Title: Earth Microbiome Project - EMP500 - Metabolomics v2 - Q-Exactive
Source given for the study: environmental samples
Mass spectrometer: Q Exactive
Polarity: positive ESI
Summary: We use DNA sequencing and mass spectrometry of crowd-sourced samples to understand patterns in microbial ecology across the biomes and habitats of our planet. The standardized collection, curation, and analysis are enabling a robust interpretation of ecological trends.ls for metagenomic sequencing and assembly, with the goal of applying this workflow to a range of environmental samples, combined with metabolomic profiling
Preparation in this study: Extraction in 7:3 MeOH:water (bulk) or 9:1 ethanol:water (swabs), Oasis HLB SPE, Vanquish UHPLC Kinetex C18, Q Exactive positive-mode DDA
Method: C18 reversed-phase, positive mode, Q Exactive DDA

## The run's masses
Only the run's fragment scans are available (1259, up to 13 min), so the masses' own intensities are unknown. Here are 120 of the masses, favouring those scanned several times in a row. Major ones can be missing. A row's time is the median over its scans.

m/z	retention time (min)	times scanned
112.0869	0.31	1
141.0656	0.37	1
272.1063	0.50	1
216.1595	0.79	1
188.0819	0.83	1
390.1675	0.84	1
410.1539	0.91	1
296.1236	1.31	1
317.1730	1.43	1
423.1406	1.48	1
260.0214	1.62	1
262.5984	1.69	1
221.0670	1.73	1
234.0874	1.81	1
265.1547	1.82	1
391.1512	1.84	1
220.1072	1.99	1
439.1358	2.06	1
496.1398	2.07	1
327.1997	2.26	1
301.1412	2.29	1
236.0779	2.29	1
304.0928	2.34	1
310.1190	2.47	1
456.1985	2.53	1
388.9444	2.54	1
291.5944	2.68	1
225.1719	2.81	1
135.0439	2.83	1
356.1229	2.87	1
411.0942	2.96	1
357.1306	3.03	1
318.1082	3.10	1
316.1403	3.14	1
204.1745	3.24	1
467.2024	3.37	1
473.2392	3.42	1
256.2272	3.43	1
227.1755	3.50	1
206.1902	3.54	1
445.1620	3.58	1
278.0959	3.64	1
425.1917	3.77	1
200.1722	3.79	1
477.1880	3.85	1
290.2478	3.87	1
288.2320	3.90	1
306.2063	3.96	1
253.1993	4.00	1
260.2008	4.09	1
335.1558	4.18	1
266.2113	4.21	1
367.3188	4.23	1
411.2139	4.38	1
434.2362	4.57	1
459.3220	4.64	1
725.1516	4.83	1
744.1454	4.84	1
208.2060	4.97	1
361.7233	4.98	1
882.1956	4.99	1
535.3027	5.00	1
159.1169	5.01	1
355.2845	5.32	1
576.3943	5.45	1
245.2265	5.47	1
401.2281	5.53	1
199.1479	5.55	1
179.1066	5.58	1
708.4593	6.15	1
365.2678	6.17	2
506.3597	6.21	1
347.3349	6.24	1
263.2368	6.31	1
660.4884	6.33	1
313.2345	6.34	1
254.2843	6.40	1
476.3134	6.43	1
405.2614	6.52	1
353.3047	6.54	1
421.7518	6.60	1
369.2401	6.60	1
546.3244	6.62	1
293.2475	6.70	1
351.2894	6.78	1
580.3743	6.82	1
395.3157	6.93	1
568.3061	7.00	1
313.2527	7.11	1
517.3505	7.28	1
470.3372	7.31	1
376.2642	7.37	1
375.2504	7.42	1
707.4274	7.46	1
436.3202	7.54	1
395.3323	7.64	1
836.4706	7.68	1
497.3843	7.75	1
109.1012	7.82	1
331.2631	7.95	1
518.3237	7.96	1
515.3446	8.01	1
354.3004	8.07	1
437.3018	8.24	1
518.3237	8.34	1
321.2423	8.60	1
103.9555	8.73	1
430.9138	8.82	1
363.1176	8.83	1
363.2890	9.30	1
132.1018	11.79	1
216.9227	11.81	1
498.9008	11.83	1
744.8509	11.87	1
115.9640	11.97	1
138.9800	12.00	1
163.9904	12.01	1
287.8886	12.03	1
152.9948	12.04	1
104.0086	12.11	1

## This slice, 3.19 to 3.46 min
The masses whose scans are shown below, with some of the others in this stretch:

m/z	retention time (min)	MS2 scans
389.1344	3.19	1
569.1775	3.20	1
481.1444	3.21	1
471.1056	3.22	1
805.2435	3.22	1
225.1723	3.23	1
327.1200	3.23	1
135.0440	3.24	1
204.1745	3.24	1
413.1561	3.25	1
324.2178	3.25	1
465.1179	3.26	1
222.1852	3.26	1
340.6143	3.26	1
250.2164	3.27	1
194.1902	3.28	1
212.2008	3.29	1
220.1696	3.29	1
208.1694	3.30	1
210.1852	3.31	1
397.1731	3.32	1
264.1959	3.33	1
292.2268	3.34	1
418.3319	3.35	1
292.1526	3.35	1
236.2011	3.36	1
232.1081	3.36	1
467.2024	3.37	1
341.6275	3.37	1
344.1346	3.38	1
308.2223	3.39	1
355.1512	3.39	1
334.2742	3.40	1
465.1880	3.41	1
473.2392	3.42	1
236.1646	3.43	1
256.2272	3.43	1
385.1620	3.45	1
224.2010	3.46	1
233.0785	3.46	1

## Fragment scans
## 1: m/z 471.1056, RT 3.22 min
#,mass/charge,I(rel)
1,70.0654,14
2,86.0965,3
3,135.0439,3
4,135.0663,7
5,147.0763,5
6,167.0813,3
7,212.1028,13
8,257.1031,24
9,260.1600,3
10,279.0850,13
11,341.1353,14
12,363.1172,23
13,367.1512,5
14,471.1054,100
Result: By mass alone: 167.0813 C8H11N2O2+, 147.0763 C5H11N2O3+, 135.0663 C6H7N4+, 86.0965 C5H12N+, 70.0654 C4H8N+.

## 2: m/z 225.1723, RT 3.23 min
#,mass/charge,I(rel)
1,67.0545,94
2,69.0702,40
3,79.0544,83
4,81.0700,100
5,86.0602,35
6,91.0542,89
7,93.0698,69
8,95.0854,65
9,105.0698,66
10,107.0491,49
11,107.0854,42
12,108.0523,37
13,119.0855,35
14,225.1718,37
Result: By mass alone: 86.0602 C4H8NO+.

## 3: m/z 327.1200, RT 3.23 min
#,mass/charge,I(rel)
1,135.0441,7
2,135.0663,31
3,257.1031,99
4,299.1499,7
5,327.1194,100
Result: Ion formula C17H20NaO5+; adduct and structure open. This ion alone may not settle the call.

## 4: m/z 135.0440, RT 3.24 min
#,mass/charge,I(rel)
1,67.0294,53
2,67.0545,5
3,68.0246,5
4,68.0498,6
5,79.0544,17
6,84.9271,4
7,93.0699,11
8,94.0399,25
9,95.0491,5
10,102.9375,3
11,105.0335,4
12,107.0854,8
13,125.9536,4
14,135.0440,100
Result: Ion formula C8H7O2+; adduct and structure open.

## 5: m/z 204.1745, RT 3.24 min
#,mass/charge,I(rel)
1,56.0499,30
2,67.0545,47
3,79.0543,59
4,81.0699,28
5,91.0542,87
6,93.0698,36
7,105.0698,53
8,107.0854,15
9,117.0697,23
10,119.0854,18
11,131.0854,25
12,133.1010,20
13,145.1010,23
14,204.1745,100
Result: Ion formula C14H22N+; adduct and structure open.
Peak assignments:
56.0499 C3H6N+ (C11H16 lost)
67.0545 C5H7+ (C9H15N lost)
79.0543 C6H7+ (C8H15N lost)
81.0699 C6H9+ (C8H13N lost)
91.0542 C7H7+ (C7H15N lost)
93.0698 C7H9+ (C7H13N lost)
105.0698 C8H9+ (C6H13N lost)
107.0854 C8H11+ (C6H11N lost)
117.0697 C9H9+ (C5H13N lost)
119.0854 C9H11+ (C5H11N lost)
131.0854 C10H11+ (C4H11N lost)
133.1010 C10H13+ (C4H9N lost)
145.1010 C11H13+ (C3H9N lost)
204.1745 precursor

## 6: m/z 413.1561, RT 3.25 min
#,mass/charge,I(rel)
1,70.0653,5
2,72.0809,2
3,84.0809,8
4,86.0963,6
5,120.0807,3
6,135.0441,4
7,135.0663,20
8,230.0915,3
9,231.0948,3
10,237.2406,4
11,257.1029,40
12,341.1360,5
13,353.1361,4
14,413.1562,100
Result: By mass alone: 135.0663 C6H7N4+, 120.0807 C8H10N+, 86.0963 C5H12N+, 84.0809 C5H10N+, 72.0809 C4H10N+, 70.0653 C4H8N+. Tentative formulas, best first: C19H21N6O5+, score 0.09.

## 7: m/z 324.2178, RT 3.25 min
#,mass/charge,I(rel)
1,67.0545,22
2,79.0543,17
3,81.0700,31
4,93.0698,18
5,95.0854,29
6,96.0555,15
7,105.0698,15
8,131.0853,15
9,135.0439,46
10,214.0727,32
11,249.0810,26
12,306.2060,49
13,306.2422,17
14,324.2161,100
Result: Tentative composition C18H30NO4+.
Peak assignments:
67.0545 C5H7+
79.0543 C6H7+
81.0700 C6H9+
93.0698 C7H9+
95.0854 C7H11+
105.0698 C8H9+
131.0853 C10H11+ (C8H19NO4 lost)
135.0439 C8H7O2+ (C10H23NO2 lost)
306.2060 C18H28NO3+ (H2O lost)
324.2161 precursor

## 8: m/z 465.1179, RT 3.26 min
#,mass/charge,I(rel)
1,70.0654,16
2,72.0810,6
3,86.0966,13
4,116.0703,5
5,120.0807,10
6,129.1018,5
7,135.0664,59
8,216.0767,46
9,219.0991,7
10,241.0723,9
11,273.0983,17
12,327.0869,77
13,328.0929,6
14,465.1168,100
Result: By mass alone: 135.0664 C6H7N4+, 129.1018 C6H13N2O+, 120.0807 C8H10N+, 116.0703 C5H10NO2+, 86.0966 C5H12N+, 72.0810 C4H10N+, 70.0654 C4H8N+.

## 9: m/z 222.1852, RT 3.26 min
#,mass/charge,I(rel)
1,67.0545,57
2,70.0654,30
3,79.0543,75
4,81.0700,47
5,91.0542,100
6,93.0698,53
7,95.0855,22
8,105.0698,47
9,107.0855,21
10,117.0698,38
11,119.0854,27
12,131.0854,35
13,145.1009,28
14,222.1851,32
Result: Ion formula C14H24NO+; adduct and structure open.
Peak assignments:
67.0545 C5H7+ (C9H17NO lost)
70.0654 C4H8N+ (C10H16O lost)
79.0543 C6H7+ (C8H17NO lost)
81.0700 C6H9+ (C8H15NO lost)
91.0542 C7H7+ (C7H17NO lost)
93.0698 C7H9+ (C7H15NO lost)
95.0855 C7H11+ (C7H13NO lost)
105.0698 C8H9+ (C6H15NO lost)
107.0855 C8H11+ (C6H13NO lost)
117.0698 C9H9+
119.0854 C9H11+ (C5H13NO lost)
145.1009 C11H13+
222.1851 precursor

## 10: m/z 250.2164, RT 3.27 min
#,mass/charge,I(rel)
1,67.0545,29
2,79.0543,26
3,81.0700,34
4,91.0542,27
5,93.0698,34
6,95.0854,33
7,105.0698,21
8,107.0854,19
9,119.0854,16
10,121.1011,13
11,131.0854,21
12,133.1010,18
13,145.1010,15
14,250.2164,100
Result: Ion formula C16H28NO+; adduct and structure open.
Peak assignments:
67.0545 C5H7+ (C11H21NO lost)
79.0543 C6H7+ (C10H21NO lost)
81.0700 C6H9+ (C10H19NO lost)
91.0542 C7H7+ (C9H21NO lost)
93.0698 C7H9+ (C9H19NO lost)
95.0854 C7H11+ (C9H17NO lost)
105.0698 C8H9+ (C8H19NO lost)
107.0854 C8H11+ (C8H17NO lost)
119.0854 C9H11+ (C7H17NO lost)
121.1011 C9H13+ (C7H15NO lost)
131.0854 C10H11+
133.1010 C10H13+ (C6H15NO lost)
250.2164 precursor

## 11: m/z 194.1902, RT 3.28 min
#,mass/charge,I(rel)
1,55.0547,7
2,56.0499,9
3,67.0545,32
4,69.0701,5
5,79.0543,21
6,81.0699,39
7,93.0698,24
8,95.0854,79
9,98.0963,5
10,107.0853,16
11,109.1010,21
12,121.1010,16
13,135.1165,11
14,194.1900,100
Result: Ion formula C13H24N+; adduct and structure open.
Peak assignments:
55.0547 C4H7+ (C9H17N lost)
56.0499 C3H6N+ (C10H18 lost)
67.0545 C5H7+ (C8H17N lost)
69.0701 C5H9+ (C8H15N lost)
79.0543 C6H7+ (C7H17N lost)
81.0699 C6H9+ (C7H15N lost)
93.0698 C7H9+ (C6H15N lost)
95.0854 C7H11+ (C6H13N lost)
98.0963 C6H12N+ (C7H12 lost)
107.0853 C8H11+ (C5H13N lost)
109.1010 C8H13+ (C5H11N lost)
121.1010 C9H13+ (C4H11N lost)
135.1165 C10H15+ (C3H9N lost)
194.1900 precursor

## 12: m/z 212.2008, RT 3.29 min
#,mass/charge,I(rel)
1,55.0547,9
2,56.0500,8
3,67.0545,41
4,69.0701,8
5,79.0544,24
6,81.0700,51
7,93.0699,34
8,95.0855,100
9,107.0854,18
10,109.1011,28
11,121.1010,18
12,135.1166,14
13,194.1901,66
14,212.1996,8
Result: Ion C13H26NO+, likely [M+H]+ of C13H25NO; structure open.
Peak assignments:
55.0547 C4H7+ (C9H19NO lost)
56.0500 C3H6N+ (C10H20O lost)
67.0545 C5H7+ (C8H19NO lost)
69.0701 C5H9+ (C8H17NO lost)
79.0544 C6H7+
81.0700 C6H9+ (C7H17NO lost)
93.0699 C7H9+
95.0855 C7H11+ (C6H15NO lost)
107.0854 C8H11+
109.1011 C8H13+ (C5H13NO lost)
135.1166 C10H15+
194.1901 C13H24N+ (H2O lost)
212.1996 precursor

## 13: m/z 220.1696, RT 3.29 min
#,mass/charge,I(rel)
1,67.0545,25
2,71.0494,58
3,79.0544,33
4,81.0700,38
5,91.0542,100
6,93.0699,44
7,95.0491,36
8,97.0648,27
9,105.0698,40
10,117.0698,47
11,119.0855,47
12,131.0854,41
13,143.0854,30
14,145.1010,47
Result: Ion formula C14H22NO+; adduct and structure open.
Peak assignments:
67.0545 C5H7+ (C9H15NO lost)
71.0494 C4H7O+ (C10H15N lost)
79.0544 C6H7+ (C8H15NO lost)
81.0700 C6H9+ (C8H13NO lost)
91.0542 C7H7+ (C7H15NO lost)
93.0699 C7H9+ (C7H13NO lost)
95.0491 C6H7O+ (C8H15N lost)
97.0648 C6H9O+ (C8H13N lost)
105.0698 C8H9+ (C6H13NO lost)
117.0698 C9H9+ (C5H13NO lost)
119.0855 C9H11+ (C5H11NO lost)
131.0854 C10H11+ (C4H11NO lost)
143.0854 C11H11+
145.1010 C11H13+ (C3H9NO lost)

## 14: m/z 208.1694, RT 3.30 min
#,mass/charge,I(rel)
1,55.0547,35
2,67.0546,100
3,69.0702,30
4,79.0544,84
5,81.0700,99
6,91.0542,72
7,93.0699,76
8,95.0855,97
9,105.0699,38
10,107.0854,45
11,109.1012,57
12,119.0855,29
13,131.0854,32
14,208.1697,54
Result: Ion formula C13H22NO+; adduct and structure open.
Peak assignments:
55.0547 C4H7+ (C9H15NO lost)
67.0546 C5H7+ (C8H15NO lost)
69.0702 C5H9+ (C8H13NO lost)
79.0544 C6H7+ (C7H15NO lost)
81.0700 C6H9+ (C7H13NO lost)
91.0542 C7H7+ (C6H15NO lost)
93.0699 C7H9+ (C6H13NO lost)
95.0855 C7H11+ (C6H11NO lost)
105.0699 C8H9+ (C5H13NO lost)
107.0854 C8H11+ (C5H11NO lost)
109.1012 C8H13+ (C5H9NO lost)
119.0855 C9H11+ (C4H11NO lost)
131.0854 C10H11+
208.1697 precursor

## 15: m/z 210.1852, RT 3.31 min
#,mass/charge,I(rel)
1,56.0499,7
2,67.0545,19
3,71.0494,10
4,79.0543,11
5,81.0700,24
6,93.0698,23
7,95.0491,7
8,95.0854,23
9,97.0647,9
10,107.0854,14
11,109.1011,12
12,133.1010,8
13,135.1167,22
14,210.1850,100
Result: Ion C13H24NO+, likely [M+H]+ of C13H23NO; structure open.
Peak assignments:
56.0499 C3H6N+ (C10H18O lost)
67.0545 C5H7+ (C8H17NO lost)
71.0494 C4H7O+ (C9H17N lost)
79.0543 C6H7+ (C7H17NO lost)
81.0700 C6H9+ (C7H15NO lost)
93.0698 C7H9+ (C6H15NO lost)
95.0491 C6H7O+ (C7H17N lost)
95.0854 C7H11+ (C6H13NO lost)
97.0647 C6H9O+ (C7H15N lost)
107.0854 C8H11+ (C5H13NO lost)
109.1011 C8H13+ (C5H11NO lost)
133.1010 C10H13+
135.1167 C10H15+ (C3H9NO lost)
210.1850 precursor

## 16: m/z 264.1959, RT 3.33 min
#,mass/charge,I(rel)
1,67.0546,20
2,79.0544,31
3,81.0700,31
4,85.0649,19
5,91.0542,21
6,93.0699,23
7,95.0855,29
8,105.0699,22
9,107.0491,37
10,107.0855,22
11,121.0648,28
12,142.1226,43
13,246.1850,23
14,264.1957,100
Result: Ion formula C16H26NO2+; adduct and structure open.
Peak assignments:
67.0546 C5H7+ (C11H19NO2 lost)
79.0544 C6H7+ (C10H19NO2 lost)
81.0700 C6H9+ (C10H17NO2 lost)
85.0649 C5H9O+ (C11H17NO lost)
91.0542 C7H7+ (C9H19NO2 lost)
93.0699 C7H9+ (C9H17NO2 lost)
95.0855 C7H11+ (C9H15NO2 lost)
105.0699 C8H9+ (C8H17NO2 lost)
107.0491 C7H7O+ (C9H19NO lost)
107.0855 C8H11+ (C8H15NO2 lost)
121.0648 C8H9O+ (C8H17NO lost)
142.1226 C8H16NO+ (C8H10O lost)
246.1850 C16H24NO+ (H2O lost)
264.1957 precursor

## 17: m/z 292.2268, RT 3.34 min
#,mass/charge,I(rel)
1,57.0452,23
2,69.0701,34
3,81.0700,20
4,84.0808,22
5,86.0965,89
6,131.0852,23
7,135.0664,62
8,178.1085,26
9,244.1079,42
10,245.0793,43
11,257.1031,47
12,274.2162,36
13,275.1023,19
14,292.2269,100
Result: Ion formula C18H30NO2+; adduct and structure open.
Peak assignments:
69.0701 C5H9+
81.0700 C6H9+
84.0808 C5H10N+
86.0965 C5H12N+
131.0852 C10H11+ (C8H19NO2 lost)
274.2162 C18H28NO+ (H2O lost)
292.2269 precursor

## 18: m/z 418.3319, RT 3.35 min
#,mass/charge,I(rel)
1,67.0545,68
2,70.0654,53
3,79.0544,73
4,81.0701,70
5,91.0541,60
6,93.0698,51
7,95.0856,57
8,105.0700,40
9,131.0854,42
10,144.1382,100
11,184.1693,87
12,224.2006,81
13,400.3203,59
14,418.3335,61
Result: Ion formula C26H44NO3+; adduct and structure open.
Peak assignments:
67.0545 C5H7+
70.0654 C4H8N+
79.0544 C6H7+
81.0701 C6H9+
91.0541 C7H7+
93.0698 C7H9+
95.0856 C7H11+
105.0700 C8H9+
131.0854 C10H11+
144.1382 C8H18NO+
184.1693 C11H22NO+
224.2006 C14H26NO+ (C12H18O2 lost)
400.3203 C26H42NO2+ (H2O lost)
418.3335 precursor

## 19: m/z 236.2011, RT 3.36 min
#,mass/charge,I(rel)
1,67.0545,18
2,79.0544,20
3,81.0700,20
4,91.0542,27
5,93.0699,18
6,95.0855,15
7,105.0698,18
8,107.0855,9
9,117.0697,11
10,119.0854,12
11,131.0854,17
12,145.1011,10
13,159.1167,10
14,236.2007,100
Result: Ion formula C15H26NO+; adduct and structure open.
Peak assignments:
67.0545 C5H7+ (C10H19NO lost)
79.0544 C6H7+ (C9H19NO lost)
81.0700 C6H9+ (C9H17NO lost)
91.0542 C7H7+ (C8H19NO lost)
93.0699 C7H9+ (C8H17NO lost)
95.0855 C7H11+ (C8H15NO lost)
105.0698 C8H9+ (C7H17NO lost)
107.0855 C8H11+ (C7H15NO lost)
117.0697 C9H9+
119.0854 C9H11+ (C6H15NO lost)
159.1167 C12H15+
236.2007 precursor

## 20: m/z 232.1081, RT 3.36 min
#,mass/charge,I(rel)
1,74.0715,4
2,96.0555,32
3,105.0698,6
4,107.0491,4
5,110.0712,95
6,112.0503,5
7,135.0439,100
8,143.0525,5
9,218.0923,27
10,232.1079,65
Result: Ion formula C12H14N3O2+; adduct and structure open.
Peak assignments:
96.0555 C4H6N3+ (C8H8O2 lost)
105.0698 C8H9+ (C4H5N3O2 lost)
107.0491 C7H7O+ (C5H7N3O lost)
110.0712 C5H8N3+ (C7H6O2 lost)
112.0503 C4H6N3O+ (C8H8O lost)
135.0439 C8H7O2+ (C4H7N3 lost)
218.0923 C11H12N3O2+ (CH2 lost)
232.1079 precursor

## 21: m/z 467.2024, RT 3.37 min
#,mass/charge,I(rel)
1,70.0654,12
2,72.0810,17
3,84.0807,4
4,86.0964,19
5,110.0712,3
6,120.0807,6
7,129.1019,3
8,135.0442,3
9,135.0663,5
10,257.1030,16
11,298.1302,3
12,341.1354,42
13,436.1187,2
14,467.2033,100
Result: By mass alone: 135.0663 C6H7N4+, 129.1019 C6H13N2O+, 120.0807 C8H10N+, 110.0712 C5H8N3+, 86.0964 C5H12N+, 84.0807 C5H10N+, 72.0810 C4H10N+, 70.0654 C4H8N+.

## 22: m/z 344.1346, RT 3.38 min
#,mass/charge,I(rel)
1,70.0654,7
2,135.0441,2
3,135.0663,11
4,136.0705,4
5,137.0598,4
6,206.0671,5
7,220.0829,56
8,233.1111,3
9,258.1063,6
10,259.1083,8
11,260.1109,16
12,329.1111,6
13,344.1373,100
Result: By mass alone: 137.0598 C8H9O2+, 135.0663 C6H7N4+, 70.0654 C4H8N+.

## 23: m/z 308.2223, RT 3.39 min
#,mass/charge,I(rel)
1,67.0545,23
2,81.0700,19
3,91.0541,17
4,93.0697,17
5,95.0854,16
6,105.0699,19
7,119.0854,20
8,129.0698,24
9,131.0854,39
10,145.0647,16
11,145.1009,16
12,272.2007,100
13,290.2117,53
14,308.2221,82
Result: Ion formula C18H30NO3+; adduct and structure open.
Peak assignments:
67.0545 C5H7+
81.0700 C6H9+
91.0541 C7H7+
93.0697 C7H9+
95.0854 C7H11+
105.0699 C8H9+
119.0854 C9H11+ (C9H19NO3 lost)
129.0698 C10H9+
131.0854 C10H11+ (C8H19NO3 lost)
145.0647 C10H9O+
145.1009 C11H13+ (C7H17NO3 lost)
272.2007 C18H26NO+ (2 H2O lost)
290.2117 C18H28NO2+ (H2O lost)
308.2221 precursor

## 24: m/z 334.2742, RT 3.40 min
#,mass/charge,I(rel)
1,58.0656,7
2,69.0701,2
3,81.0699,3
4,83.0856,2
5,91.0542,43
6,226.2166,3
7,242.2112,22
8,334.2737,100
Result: Ion C21H36NO2+, likely [M]+ of C21H36NO2; structure open.
Possible structures for C21H36NO2 [M]+ (probability):
23% C[N+](C)(CCCCCCCCCCCC(=O)O)Cc1ccccc1 (in silico)
77% something else
Peak assignments:
58.0656 C3H8N+
69.0701 C5H9+
81.0699 C6H9+
83.0856 C6H11+
91.0542 C7H7+
226.2166 C14H28NO+ (C7H8O lost)
242.2112 C14H28NO2+ (C7H8 lost)
334.2737 precursor

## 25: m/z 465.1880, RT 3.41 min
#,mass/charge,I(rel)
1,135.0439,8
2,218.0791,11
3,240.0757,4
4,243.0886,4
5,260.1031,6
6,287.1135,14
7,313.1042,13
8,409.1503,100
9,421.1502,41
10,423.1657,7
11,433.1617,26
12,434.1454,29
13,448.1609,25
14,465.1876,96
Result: Tentative composition C23H25N6O5+.
Peak assignments:
135.0439 C8H7O2+
218.0791 C10H10N4O2+•
260.1031 C13H14N3O3+
287.1135 C14H15N4O3+ (C9H10N2O2 lost)
313.1042 C14H13N6O3+ (C9H12O2 lost)
409.1503 C21H21N4O5+ (C2H4N2 lost)
421.1502 C22H21N4O5+ (CH4N2 lost)
423.1657 C22H23N4O5+ (CH2N2 lost)
433.1617 C22H21N6O4+ (CH4O lost)
434.1454 C22H20N5O5+ (CH5N lost)
448.1609 C23H22N5O5+ (NH3 lost)
465.1876 precursor

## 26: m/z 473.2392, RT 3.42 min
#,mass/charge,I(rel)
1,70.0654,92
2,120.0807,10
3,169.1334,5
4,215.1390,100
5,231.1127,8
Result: Ion formula C24H33N4O6+; adduct and structure open. Likely class: Polypeptides.
Peak assignments:
70.0654 C4H8N+
120.0807 C8H10N+
169.1334 C9H17N2O+
215.1390 C10H19N2O3+
231.1127 C13H15N2O2+

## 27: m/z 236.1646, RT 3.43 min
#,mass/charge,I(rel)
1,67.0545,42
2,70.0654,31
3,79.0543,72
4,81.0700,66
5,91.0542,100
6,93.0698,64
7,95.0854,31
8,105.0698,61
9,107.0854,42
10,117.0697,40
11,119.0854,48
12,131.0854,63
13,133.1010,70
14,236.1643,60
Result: Ion formula C14H22NO2+; adduct and structure open.
Peak assignments:
67.0545 C5H7+ (C9H15NO2 lost)
70.0654 C4H8N+ (C10H14O2 lost)
79.0543 C6H7+ (C8H15NO2 lost)
81.0700 C6H9+ (C8H13NO2 lost)
91.0542 C7H7+ (C7H15NO2 lost)
93.0698 C7H9+ (C7H13NO2 lost)
95.0854 C7H11+ (C7H11NO2 lost)
105.0698 C8H9+ (C6H13NO2 lost)
107.0854 C8H11+ (C6H11NO2 lost)
117.0697 C9H9+ (C5H13NO2 lost)
119.0854 C9H11+ (C5H11NO2 lost)
131.0854 C10H11+ (C4H11NO2 lost)
133.1010 C10H13+ (C4H9NO2 lost)
236.1643 precursor

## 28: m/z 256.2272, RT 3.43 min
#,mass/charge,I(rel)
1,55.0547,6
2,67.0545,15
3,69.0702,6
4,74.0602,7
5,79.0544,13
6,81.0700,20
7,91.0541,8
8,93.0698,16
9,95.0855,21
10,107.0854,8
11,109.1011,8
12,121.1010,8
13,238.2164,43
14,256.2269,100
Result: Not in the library, but it fragments like SPB 17:1;O2 offset by -30.0470 = -C2H6. (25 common, 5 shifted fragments) Ion C15H30NO2+, neutral C15H29NO2. The formula is firmer than the structure.
Peak assignments:
55.0547 C4H7+
67.0545 C5H7+ (C10H23NO2 lost)
69.0702 C5H9+ (C10H21NO2 lost)
74.0602 C3H8NO+ (C12H22O lost)
79.0544 C6H7+
81.0700 C6H9+ (C9H21NO2 lost)
91.0541 C7H7+
93.0698 C7H9+
95.0855 C7H11+ (C8H19NO2 lost)
107.0854 C8H11+
109.1011 C8H13+ (C7H17NO2 lost)
121.1010 C9H13+
238.2164 C15H28NO+ (H2O lost)
256.2269 precursor

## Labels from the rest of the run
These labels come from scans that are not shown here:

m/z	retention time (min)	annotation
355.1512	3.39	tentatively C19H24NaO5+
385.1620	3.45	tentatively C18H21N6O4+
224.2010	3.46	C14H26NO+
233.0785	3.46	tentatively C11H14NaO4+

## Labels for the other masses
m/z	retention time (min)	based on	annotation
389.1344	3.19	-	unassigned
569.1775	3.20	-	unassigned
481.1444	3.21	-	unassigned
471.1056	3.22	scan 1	unassigned
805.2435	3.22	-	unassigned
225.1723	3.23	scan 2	unassigned
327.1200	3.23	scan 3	probably C17H20NaO5+
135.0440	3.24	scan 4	probably C8H7O2+
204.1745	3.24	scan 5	C14H22N+
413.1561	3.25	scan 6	unassigned
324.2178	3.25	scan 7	tentatively C18H30NO4+
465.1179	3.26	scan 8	unassigned
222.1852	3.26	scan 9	C14H24NO+
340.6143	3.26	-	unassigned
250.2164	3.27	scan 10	C16H28NO+
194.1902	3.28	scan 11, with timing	probably [M+H-H2O]+ of the molecule that gives 212.2008 (C13H25NO)
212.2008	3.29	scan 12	probably C13H25NO [M+H]+
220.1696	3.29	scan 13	C14H22NO+
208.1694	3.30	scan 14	C13H22NO+
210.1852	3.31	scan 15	probably C13H23NO [M+H]+
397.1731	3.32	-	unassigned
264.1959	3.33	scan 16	C16H26NO2+
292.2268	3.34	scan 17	C18H30NO2+
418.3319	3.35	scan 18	C26H44NO3+
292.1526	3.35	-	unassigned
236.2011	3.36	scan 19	C15H26NO+
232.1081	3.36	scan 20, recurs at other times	C12H14N3O2+ (perhaps background, or a peak's tail)
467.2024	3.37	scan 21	unassigned
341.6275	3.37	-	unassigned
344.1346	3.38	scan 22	unassigned
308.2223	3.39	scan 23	C18H30NO3+
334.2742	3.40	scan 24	probably C21H36NO2 [M]+
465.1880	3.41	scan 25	tentatively C23H25N6O5+
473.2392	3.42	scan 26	C24H33N4O6+
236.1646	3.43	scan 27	C14H22NO2+
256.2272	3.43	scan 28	C15H30NO2+

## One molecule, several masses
- At 3.29 min, 2 masses probably come from one molecule, C13H25NO: 212.2008 [M+H]+ and 194.1902 [M+H-H2O]+.